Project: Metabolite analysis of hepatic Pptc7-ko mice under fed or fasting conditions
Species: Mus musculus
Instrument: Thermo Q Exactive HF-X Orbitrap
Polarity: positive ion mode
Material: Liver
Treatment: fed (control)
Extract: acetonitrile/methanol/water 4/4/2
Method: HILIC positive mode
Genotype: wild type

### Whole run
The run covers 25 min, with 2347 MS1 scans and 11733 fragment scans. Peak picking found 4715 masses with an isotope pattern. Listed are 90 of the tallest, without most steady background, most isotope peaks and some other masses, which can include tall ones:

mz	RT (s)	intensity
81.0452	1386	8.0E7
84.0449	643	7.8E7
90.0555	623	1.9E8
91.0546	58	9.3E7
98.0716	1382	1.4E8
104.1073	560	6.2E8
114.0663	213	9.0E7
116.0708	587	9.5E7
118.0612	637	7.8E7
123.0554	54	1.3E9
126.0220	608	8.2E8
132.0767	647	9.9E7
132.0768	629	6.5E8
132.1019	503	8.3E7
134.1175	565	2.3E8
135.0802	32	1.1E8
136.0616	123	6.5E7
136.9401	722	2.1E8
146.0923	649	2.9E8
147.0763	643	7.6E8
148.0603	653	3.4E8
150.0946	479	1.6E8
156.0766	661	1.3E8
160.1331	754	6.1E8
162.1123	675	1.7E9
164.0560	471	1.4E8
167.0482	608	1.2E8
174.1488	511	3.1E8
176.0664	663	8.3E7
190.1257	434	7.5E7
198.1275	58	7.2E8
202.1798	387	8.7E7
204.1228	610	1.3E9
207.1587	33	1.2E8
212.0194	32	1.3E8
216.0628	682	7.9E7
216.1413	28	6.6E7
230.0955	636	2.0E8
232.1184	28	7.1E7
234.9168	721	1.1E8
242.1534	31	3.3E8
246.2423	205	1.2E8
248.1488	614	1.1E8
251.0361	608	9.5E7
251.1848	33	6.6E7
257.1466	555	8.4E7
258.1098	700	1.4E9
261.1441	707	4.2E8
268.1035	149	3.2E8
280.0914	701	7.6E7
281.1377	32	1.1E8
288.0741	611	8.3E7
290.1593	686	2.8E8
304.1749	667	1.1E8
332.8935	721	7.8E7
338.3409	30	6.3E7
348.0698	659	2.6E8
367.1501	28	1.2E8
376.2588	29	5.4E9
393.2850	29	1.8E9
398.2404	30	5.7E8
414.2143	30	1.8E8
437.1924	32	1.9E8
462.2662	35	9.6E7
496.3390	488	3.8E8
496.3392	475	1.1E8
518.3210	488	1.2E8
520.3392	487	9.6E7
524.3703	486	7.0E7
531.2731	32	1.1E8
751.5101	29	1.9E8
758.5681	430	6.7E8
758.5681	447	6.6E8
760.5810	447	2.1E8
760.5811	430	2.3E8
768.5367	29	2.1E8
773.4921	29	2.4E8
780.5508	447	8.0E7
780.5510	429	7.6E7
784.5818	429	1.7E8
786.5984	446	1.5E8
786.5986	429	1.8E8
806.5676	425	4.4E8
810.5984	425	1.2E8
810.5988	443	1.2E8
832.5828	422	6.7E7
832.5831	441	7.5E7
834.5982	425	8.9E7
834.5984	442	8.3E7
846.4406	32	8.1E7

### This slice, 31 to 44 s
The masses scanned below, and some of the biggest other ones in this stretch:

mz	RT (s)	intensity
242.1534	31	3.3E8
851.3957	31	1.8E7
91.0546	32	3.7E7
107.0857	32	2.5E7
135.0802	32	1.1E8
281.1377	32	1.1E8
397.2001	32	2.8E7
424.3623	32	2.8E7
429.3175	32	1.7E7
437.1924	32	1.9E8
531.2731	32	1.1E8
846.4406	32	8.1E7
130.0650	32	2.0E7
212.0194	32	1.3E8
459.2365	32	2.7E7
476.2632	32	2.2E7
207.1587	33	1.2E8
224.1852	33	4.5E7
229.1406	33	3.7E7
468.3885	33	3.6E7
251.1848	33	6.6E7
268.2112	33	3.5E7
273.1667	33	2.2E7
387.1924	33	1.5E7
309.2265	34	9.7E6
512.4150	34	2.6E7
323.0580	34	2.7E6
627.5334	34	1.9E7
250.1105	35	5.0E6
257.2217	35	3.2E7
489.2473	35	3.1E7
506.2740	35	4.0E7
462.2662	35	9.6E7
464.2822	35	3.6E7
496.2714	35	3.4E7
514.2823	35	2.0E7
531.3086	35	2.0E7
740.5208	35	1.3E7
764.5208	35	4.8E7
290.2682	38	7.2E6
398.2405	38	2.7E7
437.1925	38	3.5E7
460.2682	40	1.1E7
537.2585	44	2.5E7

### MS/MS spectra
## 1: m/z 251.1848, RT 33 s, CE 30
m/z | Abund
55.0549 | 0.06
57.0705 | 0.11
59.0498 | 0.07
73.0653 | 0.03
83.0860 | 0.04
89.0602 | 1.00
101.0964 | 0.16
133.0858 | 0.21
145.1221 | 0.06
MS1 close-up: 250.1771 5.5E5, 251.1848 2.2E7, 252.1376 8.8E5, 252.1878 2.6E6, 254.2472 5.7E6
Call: Tetraethyleneglycol monobutyl ether, C12H26O5, [M+H]+, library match (level 2). SMILES CCCCOCCOCCOCCOCCO.
Assigned peaks:
  145.1221 C8H17O2+ (piece *CCOCCOCCCC)
  133.0858 C6H13O3+ (piece *CCOCCOCCO)
  101.0964 C6H13O+ (piece *CCOCCCC)
  89.0602 C4H9O2+ (piece *CCOCCO)
  83.0860 C6H11+
  73.0653 C4H9O+ (piece *OCCCC)
  59.0498 C3H7O+
  57.0705 C4H9+ (piece *CCCC)
  55.0549 C4H7+

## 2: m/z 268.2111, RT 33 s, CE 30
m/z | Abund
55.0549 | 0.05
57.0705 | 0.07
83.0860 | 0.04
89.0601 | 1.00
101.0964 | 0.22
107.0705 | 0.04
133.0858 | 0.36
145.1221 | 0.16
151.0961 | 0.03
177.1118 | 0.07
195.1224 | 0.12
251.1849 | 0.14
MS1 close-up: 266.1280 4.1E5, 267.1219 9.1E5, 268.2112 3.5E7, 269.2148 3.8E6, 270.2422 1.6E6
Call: Comes out with scan 1, and the two masses fit one molecule, C12H26O5, as [M+H]+ there and [M+NH4]+ here. C12H26O5, seen as [M+NH4]+; assigned to Tetraethyleneglycol monobutyl ether, CCCCOCCOCCOCCOCCO. (p = 0.91).
Chance of each structure for C12H26O5 [M+NH4]+:
  Tetraethyleneglycol monobutyl ether, CCCCOCCOCCOCCOCCO 91%
  not listed 9%
Assigned peaks:
  251.1849 C12H27O5+
  195.1224 C8H19O5+ (piece *OCCOCCOCCOCCO)
  145.1221 C8H17O2+ (piece *CCOCCOCCCC)
  133.0858 C6H13O3+ (piece *CCOCCOCCO)
  107.0705 C4H11O3+ (piece *OCCOCCO)
  101.0964 C6H13O+ (piece *CCOCCCC)
  89.0601 C4H9O2+ (piece *CCOCCO)
  83.0860 C6H11+
  57.0705 C4H9+ (piece *CCCC)
  55.0549 C4H7+

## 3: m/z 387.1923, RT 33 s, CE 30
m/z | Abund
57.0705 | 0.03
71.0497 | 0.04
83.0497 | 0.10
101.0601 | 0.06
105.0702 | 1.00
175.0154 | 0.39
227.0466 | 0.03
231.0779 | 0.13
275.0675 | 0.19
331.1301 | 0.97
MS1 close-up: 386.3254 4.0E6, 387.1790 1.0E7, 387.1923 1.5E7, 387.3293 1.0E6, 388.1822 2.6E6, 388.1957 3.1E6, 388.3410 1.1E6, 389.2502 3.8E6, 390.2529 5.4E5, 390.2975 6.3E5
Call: Neutral losses: C4H8 to 331.1301. Ranked ion formulas (unconfirmed): C19H32O6P+ 0.79; C24H28NaO3+ 0.10. The first would be C19H31O6P as [M+H]+. Under C19H32O6P+: fragments: 331.1301 C15H24O6P+, 275.0675 C11H16O6P+, 231.0779 C10H16O4P+, 175.0154 C6H8O4P+, 105.0702 C8H9+, 101.0601 C5H9O2+, 83.0497 C5H7O+. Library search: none.

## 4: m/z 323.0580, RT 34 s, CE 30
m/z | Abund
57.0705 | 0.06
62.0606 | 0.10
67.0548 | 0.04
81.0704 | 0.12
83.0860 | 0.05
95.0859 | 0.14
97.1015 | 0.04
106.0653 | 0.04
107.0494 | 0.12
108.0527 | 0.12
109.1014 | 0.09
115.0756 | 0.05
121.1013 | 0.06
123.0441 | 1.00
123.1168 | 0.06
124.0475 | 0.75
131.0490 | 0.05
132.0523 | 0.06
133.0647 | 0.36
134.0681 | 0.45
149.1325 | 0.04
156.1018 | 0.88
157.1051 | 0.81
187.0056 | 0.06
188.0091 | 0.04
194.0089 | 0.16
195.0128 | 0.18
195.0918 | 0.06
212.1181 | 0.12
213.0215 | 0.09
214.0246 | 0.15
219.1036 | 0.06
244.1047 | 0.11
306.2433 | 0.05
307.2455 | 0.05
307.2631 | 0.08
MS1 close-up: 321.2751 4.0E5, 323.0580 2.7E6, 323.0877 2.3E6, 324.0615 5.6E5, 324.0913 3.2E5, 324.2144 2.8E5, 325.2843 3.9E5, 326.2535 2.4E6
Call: Likely formula C15H14O6S ([M+H]+, ion C15H15O6S+). Much of the strong signal is not assigned to this ion.

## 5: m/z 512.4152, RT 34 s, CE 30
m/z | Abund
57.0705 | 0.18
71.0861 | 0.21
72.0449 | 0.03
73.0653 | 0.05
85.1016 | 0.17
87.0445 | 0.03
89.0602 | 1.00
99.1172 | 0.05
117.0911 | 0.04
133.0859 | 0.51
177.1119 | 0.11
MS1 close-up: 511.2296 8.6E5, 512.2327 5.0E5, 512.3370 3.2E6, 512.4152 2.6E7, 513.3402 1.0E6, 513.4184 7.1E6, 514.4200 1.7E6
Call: [M+NH4]+ of C26H54O8; a weak lead is Dodecylheptaglycol, CCCCCCCCCCCCOCCOCCOCCOCCOCCOCCOCCO or something close to it. (p = 0.53). Likely class: Organooxygen compounds.
Assigned peaks:
  177.1119 C8H17O4+
  133.0859 C6H13O3+
  117.0911 C6H13O2+
  99.1172 C7H15+
  89.0602 C4H9O2+
  85.1016 C6H13+
  73.0653 C4H9O+
  71.0861 C5H11+
  57.0705 C4H9+

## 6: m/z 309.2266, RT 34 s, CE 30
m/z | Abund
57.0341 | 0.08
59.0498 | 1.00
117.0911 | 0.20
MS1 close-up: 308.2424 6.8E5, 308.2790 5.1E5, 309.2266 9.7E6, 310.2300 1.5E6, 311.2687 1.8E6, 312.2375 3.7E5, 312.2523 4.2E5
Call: Likely formula C15H32O6 ([M+H]+, ion C15H33O6+). (p = 0.99).
Chance of each structure for C15H32O6 [M+H]+:
  PPG (5), CC(O)COC(C)COC(C)COC(C)COC(C)CO 28%
  CC(O)COCC(C)OC(C)COCC(C)OC(C)CO 8%
  CC(O)COC(C)COCC(C)OCC(C)OCC(C)O 4%
  OCCCOCCCOCCCOCCCOCCCO 3%
  not listed 57%
Assigned peaks:
  117.0911 C6H13O2+
  59.0498 C3H7O+
  57.0341 C3H5O+

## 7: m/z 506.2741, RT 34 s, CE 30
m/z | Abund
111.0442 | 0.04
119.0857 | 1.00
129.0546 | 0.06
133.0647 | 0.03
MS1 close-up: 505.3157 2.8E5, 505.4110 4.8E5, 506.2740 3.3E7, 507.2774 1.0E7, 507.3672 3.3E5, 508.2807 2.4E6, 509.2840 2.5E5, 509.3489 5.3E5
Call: Likely formula C27H36O8 ([M+NH4]+, ion C27H40NO8+). (p = 0.82).
Assigned peaks:
  129.0546 C6H9O3+
  119.0857 C9H11+
  111.0442 C6H7O2+

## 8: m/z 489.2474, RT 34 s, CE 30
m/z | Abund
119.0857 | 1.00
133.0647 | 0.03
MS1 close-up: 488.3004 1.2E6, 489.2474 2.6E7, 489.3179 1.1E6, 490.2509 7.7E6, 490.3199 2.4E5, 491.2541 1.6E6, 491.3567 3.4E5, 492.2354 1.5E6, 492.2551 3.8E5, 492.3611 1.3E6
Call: Comes out with scan 7, and together they fit one molecule, C27H36O8, as [M+NH4]+ there and [M+H]+ here. So this ion is probably C27H37O8+.
Assigned peaks:
  119.0857 C9H11+

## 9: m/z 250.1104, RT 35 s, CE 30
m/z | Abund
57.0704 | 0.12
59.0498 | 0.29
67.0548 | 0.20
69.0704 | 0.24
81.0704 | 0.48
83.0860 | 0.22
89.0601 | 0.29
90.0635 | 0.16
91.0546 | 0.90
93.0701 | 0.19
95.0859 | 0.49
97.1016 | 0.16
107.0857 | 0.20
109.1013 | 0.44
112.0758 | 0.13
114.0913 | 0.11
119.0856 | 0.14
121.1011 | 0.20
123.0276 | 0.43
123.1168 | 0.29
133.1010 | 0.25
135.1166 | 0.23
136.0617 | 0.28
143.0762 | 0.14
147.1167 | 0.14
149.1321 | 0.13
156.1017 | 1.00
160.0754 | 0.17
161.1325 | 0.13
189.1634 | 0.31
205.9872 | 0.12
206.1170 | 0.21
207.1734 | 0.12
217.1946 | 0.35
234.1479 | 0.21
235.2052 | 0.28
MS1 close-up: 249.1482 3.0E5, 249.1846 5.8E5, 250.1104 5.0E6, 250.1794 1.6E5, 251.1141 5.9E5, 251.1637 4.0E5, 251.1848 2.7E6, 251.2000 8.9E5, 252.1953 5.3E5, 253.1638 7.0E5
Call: Ranked ion formulas (unconfirmed): C10H20NO4S+ 0.70. The first would be C10H19NO4S as [M+H]+. Under C10H20NO4S+: assigned product ions: 160.0754 C10H10NO+, 156.1017 C8H14NO2+, 135.1166 C10H15+, 133.1010 C10H13+, 123.1168 C9H15+, 121.1011 C9H13+, 119.0856 C9H11+, 114.0913 C6H12NO+, 112.0758 C6H10NO+, 109.1013 C8H13+, 107.0857 C8H11+, 97.1016 C7H13+, 95.0859 C7H11+, 93.0701 C7H9+, 91.0546 C7H7+, 89.0601 C4H9O2+, 83.0860 C6H11+, 81.0704 C6H9+, 69.0704 C5H9+, 67.0548 C5H7+, 59.0498 C3H7O+, 57.0704 C4H9+. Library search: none.

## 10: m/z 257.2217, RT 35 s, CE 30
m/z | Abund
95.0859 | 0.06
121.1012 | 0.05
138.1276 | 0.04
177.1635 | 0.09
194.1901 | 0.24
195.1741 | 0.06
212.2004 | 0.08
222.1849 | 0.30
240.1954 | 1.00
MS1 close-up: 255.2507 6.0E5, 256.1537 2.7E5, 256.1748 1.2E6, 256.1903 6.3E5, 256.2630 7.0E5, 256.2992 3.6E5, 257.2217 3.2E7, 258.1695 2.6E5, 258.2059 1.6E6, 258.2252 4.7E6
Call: Likely formula C14H28N2O2 ([M+H]+, ion C14H29N2O2+). (p = 0.80).
Chance of each structure:
  tetradecanediamide, NC(=O)CCCCCCCCCCCCC(N)=O as [M+H]+ 44%
  13-cyanotridecanoic acid, N#CCCCCCCCCCCCCC(=O)O as [M+NH4]+ 7%
  not listed 49%
Assigned peaks:
  240.1954 C14H26NO2+
  222.1849 C14H24NO+
  212.2004 C13H26NO+
  195.1741 C13H23O+
  194.1901 C13H24N+
  177.1635 C13H21+
  121.1012 C9H13+
  95.0859 C7H11+

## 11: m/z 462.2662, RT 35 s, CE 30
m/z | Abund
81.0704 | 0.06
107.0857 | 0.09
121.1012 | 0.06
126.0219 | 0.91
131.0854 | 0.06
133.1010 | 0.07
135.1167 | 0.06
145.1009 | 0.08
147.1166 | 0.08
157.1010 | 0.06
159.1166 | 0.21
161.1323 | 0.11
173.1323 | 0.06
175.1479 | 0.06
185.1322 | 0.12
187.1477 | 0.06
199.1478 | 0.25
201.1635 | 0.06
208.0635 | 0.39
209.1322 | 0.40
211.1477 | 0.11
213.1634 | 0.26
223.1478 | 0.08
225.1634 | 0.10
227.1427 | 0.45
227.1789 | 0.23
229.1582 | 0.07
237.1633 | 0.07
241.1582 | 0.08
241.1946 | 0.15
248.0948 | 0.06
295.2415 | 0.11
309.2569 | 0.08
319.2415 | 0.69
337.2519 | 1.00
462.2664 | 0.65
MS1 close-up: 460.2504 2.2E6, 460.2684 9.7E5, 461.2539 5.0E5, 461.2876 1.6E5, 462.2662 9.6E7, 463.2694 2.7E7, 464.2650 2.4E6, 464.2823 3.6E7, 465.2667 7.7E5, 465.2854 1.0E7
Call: Best ion formula, uncertain: C26H40NO4S+. (p = 0.64).
Assigned peaks:
  462.2664 C26H40NO4S+ (precursor)
  337.2519 C24H33O+
  319.2415 C24H31+
  309.2569 C23H33+
  295.2415 C22H31+
  248.0948 C10H18NO4S+
  241.1946 C18H25+
  241.1582 C17H21O+
  237.1633 C18H21+
  229.1582 C16H21O+
  227.1789 C17H23+
  227.1427 C16H19O+
  225.1634 C17H21+
  223.1478 C17H19+
  213.1634 C16H21+
  211.1477 C16H19+
  209.1322 C16H17+
  208.0635 C7H14NO4S+
  201.1635 C15H21+
  199.1478 C15H19+
  187.1477 C14H19+
  185.1322 C14H17+
  175.1479 C13H19+
  173.1323 C13H17+
  161.1323 C12H17+
  159.1166 C12H15+
  157.1010 C12H13+
  147.1166 C11H15+
  145.1009 C11H13+
  135.1167 C10H15+
  133.1010 C10H13+
  131.0854 C10H11+
  126.0219 C2H8NO3S+
  121.1012 C9H13+
  107.0857 C8H11+
  81.0704 C6H9+

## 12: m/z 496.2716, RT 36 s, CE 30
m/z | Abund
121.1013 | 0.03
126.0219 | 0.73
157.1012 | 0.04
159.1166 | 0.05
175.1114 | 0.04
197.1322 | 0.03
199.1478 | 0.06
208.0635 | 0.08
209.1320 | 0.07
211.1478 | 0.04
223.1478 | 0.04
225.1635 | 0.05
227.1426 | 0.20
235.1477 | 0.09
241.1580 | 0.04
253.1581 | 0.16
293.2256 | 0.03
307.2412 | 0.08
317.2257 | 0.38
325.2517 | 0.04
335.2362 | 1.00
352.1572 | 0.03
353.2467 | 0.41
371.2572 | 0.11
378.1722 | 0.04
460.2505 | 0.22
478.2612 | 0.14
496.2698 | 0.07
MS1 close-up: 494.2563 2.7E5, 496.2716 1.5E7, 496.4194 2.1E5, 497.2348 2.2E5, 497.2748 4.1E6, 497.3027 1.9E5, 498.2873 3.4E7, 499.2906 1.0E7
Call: Ion formula C26H42NO6S+; adduct and structure open. (p = 1.00). Likely class: Steroids and steroid derivatives.
Assigned peaks:
  496.2698 C26H42NO6S+ (precursor)
  478.2612 C26H40NO5S+
  460.2505 C26H38NO4S+
  371.2572 C24H35O3+
  353.2467 C24H33O2+
  335.2362 C24H31O+
  317.2257 C24H29+
  307.2412 C23H31+
  253.1581 C18H21O+
  241.1580 C17H21O+
  235.1477 C18H19+
  227.1426 C16H19O+
  225.1635 C17H21+
  223.1478 C17H19+
  211.1478 C16H19+
  209.1320 C16H17+
  208.0635 C7H14NO4S+
  199.1478 C15H19+
  175.1114 C12H15O+
  159.1166 C12H15+
  126.0219 C2H8NO3S+

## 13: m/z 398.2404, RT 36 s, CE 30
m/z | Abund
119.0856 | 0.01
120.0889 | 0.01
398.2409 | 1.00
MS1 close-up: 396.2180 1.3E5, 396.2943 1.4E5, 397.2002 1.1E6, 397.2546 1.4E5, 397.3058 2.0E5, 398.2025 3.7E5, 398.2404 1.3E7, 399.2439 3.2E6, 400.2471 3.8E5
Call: [M+Na]+ of C21H33N3O3, probably CC(C)(C)C(=O)Nc1cc(NC(=O)C(C)(C)C)cc(NC(=O)C(C)(C)C)c1. This ion alone may not settle the call. (p = 0.72).
Assigned peaks:
  398.2409 C21H33N3NaO3+ (precursor)
  119.0856 C9H11+

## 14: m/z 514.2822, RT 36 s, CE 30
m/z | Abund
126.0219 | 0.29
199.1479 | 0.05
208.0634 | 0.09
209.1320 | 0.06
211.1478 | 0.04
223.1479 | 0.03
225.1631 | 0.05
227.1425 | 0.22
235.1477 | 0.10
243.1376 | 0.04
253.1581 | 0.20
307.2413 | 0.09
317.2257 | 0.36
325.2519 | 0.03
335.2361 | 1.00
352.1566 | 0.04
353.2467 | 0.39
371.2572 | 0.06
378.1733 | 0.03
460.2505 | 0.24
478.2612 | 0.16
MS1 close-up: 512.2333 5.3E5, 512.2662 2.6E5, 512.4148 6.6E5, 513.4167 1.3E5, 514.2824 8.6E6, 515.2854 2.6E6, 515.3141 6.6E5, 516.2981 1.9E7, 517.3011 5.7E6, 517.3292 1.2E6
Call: Tentatively 7-oxo-taurodeoxycholate, CC(CCC(=O)NCCS(=O)(=O)O)C1CCC2C3C(=O)CC4CC(O)CCC4(C)C3CC(O)C12C (C26H43NO7S, [M+H]+). (p = 0.53). Likely class: Steroids and steroid derivatives.
Chance of each structure for C26H43NO7S [M+H]+:
  7-oxo-taurodeoxycholate, CC(CCC(=O)NCCS(=O)(=O)O)C1CCC2C3C(=O)CC4CC(O)CCC4(C)C3CC(O)C12C 53%
  not listed 47%
Assigned peaks:
  478.2612 C26H40NO5S+
  460.2505 C26H38NO4S+
  371.2572 C24H35O3+
  353.2467 C24H33O2+
  335.2361 C24H31O+
  317.2257 C24H29+
  307.2413 C23H31+
  253.1581 C18H21O+
  235.1477 C18H19+
  227.1425 C16H19O+
  225.1631 C17H21+
  209.1320 C16H17+
  208.0634 C7H14NO4S+
  199.1479 C15H19+
  126.0219 C2H8NO3S+

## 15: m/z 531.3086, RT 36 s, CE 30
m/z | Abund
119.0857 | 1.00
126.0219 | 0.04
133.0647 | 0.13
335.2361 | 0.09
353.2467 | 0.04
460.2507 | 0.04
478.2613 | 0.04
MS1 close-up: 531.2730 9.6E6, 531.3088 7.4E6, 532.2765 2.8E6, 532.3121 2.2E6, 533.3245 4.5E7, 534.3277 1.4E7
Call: Comes out with scan 14, and the two masses fit one molecule, C26H43NO7S, as [M+H]+ there and [M+NH4]+ here. That would make the ion C26H47N2O7S+.
Chance of each structure for C26H43NO7S [M+NH4]+:
  7-oxo-taurodeoxycholate, CC(CCC(=O)NCCS(=O)(=O)O)C1CCC2C3C(=O)CC4CC(O)CCC4(C)C3CC(O)C12C 15%
  CC(CCC(=O)NCCS(=O)(=O)O)C1CCC2C3C(=O)C(O)C4CC(O)CCC4(C)C3CCC12C (in silico) 12%
  not listed 73%
Assigned peaks:
  478.2613 C26H40NO5S+
  460.2507 C26H38NO4S+
  133.0647 C9H9O+
  119.0857 C9H11+

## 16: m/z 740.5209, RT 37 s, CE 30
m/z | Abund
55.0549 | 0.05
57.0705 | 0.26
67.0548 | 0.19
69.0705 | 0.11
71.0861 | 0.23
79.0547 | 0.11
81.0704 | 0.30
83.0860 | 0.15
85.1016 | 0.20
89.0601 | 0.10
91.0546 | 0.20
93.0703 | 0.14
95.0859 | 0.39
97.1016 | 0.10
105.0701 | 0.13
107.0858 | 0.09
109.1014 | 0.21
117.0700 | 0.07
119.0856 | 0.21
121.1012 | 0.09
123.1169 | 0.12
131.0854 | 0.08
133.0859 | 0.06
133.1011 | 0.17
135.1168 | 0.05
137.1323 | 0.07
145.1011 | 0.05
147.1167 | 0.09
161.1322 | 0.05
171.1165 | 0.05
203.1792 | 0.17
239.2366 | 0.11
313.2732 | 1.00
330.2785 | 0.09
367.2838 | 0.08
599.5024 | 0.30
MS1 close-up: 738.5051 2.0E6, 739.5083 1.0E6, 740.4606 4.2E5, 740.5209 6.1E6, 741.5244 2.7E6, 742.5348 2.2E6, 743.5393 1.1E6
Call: Ion formula C41H75NO8P+; adduct and structure open. (p = 1.00).
Assigned peaks:
  599.5024 C39H67O4+
  367.2838 C22H39O4+
  330.2785 C22H36NO+
  313.2732 C19H37O3+
  239.2366 C16H31O+
  203.1792 C15H23+
  171.1165 C13H15+
  161.1322 C12H17+
  147.1167 C11H15+
  145.1011 C11H13+
  137.1323 C10H17+
  135.1168 C10H15+
  133.1011 C10H13+
  131.0854 C10H11+
  123.1169 C9H15+
  121.1012 C9H13+
  119.0856 C9H11+
  117.0700 C9H9+
  109.1014 C8H13+
  107.0858 C8H11+
  105.0701 C8H9+
  97.1016 C7H13+
  95.0859 C7H11+
  93.0703 C7H9+
  91.0546 C7H7+
  85.1016 C6H13+
  83.0860 C6H11+
  81.0704 C6H9+
  79.0547 C6H7+
  71.0861 C5H11+
  69.0705 C5H9+
  67.0548 C5H7+
  57.0705 C4H9+
  55.0549 C4H7+

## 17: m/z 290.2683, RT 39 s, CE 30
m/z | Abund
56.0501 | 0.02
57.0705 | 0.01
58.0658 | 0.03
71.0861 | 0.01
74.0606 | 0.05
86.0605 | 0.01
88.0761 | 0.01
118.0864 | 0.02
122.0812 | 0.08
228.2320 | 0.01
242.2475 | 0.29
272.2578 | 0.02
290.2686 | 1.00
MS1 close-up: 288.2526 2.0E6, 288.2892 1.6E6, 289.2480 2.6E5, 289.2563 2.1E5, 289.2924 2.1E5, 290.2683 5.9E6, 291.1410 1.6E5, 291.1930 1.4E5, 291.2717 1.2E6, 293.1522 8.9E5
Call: [M+H]+ of C16H35NO3; a weak lead is N,N-bis(2-hydroxyethyl)dodecan-1-amine oxide, CCCCCCCCCCCC[N+]([O-])(CCO)CCO or something close to it. (p = 0.51).
Chance of each structure for C16H35NO3 [M+H]+:
  N,N-bis(2-hydroxyethyl)dodecan-1-amine oxide, CCCCCCCCCCCC[N+]([O-])(CCO)CCO 31%
  not listed 69%
Assigned peaks:
  290.2686 C16H36NO3+ (precursor)
  272.2578 C16H34NO2+
  242.2475 C15H32NO+
  228.2320 C14H30NO+
  122.0812 C4H12NO3+
  118.0864 C5H12NO2+
  88.0761 C4H10NO+
  74.0606 C3H8NO+
  58.0658 C3H8N+
  57.0705 C4H9+
  56.0501 C3H6N+

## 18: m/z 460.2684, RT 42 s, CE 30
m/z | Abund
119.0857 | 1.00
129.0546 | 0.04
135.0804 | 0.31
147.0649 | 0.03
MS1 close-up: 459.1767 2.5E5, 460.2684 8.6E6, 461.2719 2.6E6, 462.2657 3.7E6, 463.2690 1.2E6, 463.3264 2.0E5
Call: Ranked ion formulas (unconfirmed): C26H38NO6+ 0.86. Under C26H38NO6+: assigned ions: 135.0804 C9H11O+, 129.0546 C6H9O3+, 119.0857 C9H11+. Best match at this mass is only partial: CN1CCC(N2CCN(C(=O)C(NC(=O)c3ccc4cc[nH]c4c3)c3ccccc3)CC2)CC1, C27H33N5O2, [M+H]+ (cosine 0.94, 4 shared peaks).

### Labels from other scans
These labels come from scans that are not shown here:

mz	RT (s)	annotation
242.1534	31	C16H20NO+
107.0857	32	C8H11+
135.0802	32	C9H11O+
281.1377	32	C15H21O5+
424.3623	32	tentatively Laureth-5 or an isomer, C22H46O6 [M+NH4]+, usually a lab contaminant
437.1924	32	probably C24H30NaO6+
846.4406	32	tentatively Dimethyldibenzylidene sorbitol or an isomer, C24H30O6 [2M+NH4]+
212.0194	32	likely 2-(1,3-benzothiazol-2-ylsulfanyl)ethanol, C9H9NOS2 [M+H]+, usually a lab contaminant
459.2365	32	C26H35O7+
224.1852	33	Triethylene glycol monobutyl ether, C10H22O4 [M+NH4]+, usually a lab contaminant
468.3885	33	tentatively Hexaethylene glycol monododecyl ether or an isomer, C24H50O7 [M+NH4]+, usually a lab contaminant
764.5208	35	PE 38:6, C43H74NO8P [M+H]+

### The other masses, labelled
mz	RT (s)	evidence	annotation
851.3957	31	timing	probably [2M+Na]+ of the molecule that gives 846.4406 (tentatively Dimethyldibenzylidene sorbitol or an isomer)
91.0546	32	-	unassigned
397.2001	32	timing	probably [M+H-H2O]+ of the molecule that gives 846.4406 (tentatively Dimethyldibenzylidene sorbitol or an isomer)
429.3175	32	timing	probably [M+Na]+ of the molecule that gives 424.3623 (tentatively Laureth-5 or an isomer), usually a lab contaminant
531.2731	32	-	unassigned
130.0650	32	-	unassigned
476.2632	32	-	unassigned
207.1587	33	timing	probably [M+H]+ of the molecule that gives 224.1852 (Triethylene glycol monobutyl ether), usually a lab contaminant
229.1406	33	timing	probably [M+Na]+ of the molecule that gives 224.1852 (Triethylene glycol monobutyl ether), usually a lab contaminant
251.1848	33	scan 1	putatively Tetraethyleneglycol monobutyl ether, C12H26O5 [M+H]+, usually a lab contaminant
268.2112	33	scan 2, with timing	probably [M+NH4]+ of the molecule that gives 251.1848 (putatively Tetraethyleneglycol monobutyl ether), usually a lab contaminant
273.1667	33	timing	probably [M+Na]+ of the molecule that gives 251.1848 (putatively Tetraethyleneglycol monobutyl ether), usually a lab contaminant
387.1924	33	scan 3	unassigned
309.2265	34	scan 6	probably C15H32O6 [M+H]+
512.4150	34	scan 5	tentatively Dodecylheptaglycol or an isomer, C26H54O8 [M+NH4]+, usually a lab contaminant
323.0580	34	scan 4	probably C15H14O6S [M+H]+ (the spectrum may be mixed)
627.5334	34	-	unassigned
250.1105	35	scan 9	unassigned
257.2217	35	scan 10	probably C14H28N2O2 [M+H]+
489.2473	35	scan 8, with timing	probably [M+H]+ of the molecule that gives 506.2740 (C27H36O8)
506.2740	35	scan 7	probably C27H36O8 [M+NH4]+
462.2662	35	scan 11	tentatively C26H40NO4S+
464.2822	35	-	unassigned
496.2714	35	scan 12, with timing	probably [M+H-H2O]+ of the molecule that gives 514.2823 (tentatively 7-oxo-taurodeoxycholate)
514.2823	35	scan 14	tentatively 7-oxo-taurodeoxycholate, C26H43NO7S [M+H]+
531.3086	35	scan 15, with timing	probably [M+NH4]+ of the molecule that gives 514.2823 (tentatively 7-oxo-taurodeoxycholate)
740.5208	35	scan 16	C41H75NO8P+
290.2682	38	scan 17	tentatively N,N-bis(2-hydroxyethyl)dodecan-1-amine oxide or an isomer, C16H35NO3 [M+H]+, usually a lab contaminant
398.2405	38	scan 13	likely CC(C)(C)C(=O)Nc1cc(NC(=O)C(C)(C)C)cc(NC(=O)C(C)(C)C)c1, C21H33N3O3 [M+Na]+, usually a lab contaminant
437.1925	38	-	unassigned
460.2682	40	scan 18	unassigned
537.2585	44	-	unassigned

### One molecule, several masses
- At 32 s, 2 masses probably come from one molecule, tentatively Laureth-5 or an isomer (C22H46O6), usually a lab contaminant: 424.3623 [M+NH4]+ and 429.3175 [M+Na]+.
- At 32 s, 3 masses probably come from one molecule, tentatively Dimethyldibenzylidene sorbitol or an isomer (C24H30O6): 846.4406 [2M+NH4]+, 397.2001 [M+H-H2O]+ and 851.3957 [2M+Na]+.
- At 33 s, 3 masses probably come from one molecule, Triethylene glycol monobutyl ether (C10H22O4), usually a lab contaminant: 224.1852 [M+NH4]+, 207.1587 [M+H]+ and 229.1406 [M+Na]+.
- At 33 s, 3 masses probably come from one molecule, putatively Tetraethyleneglycol monobutyl ether (C12H26O5), usually a lab contaminant: 251.1848 [M+H]+, 273.1667 [M+Na]+ and 268.2112 [M+NH4]+.
- At 35 s, 2 masses probably come from one molecule, C27H36O8: 506.2740 [M+NH4]+ and 489.2473 [M+H]+.
- At 35 s, 3 masses probably come from one molecule, tentatively 7-oxo-taurodeoxycholate (C26H43NO7S): 514.2823 [M+H]+, 531.3086 [M+NH4]+ and 496.2714 [M+H-H2O]+.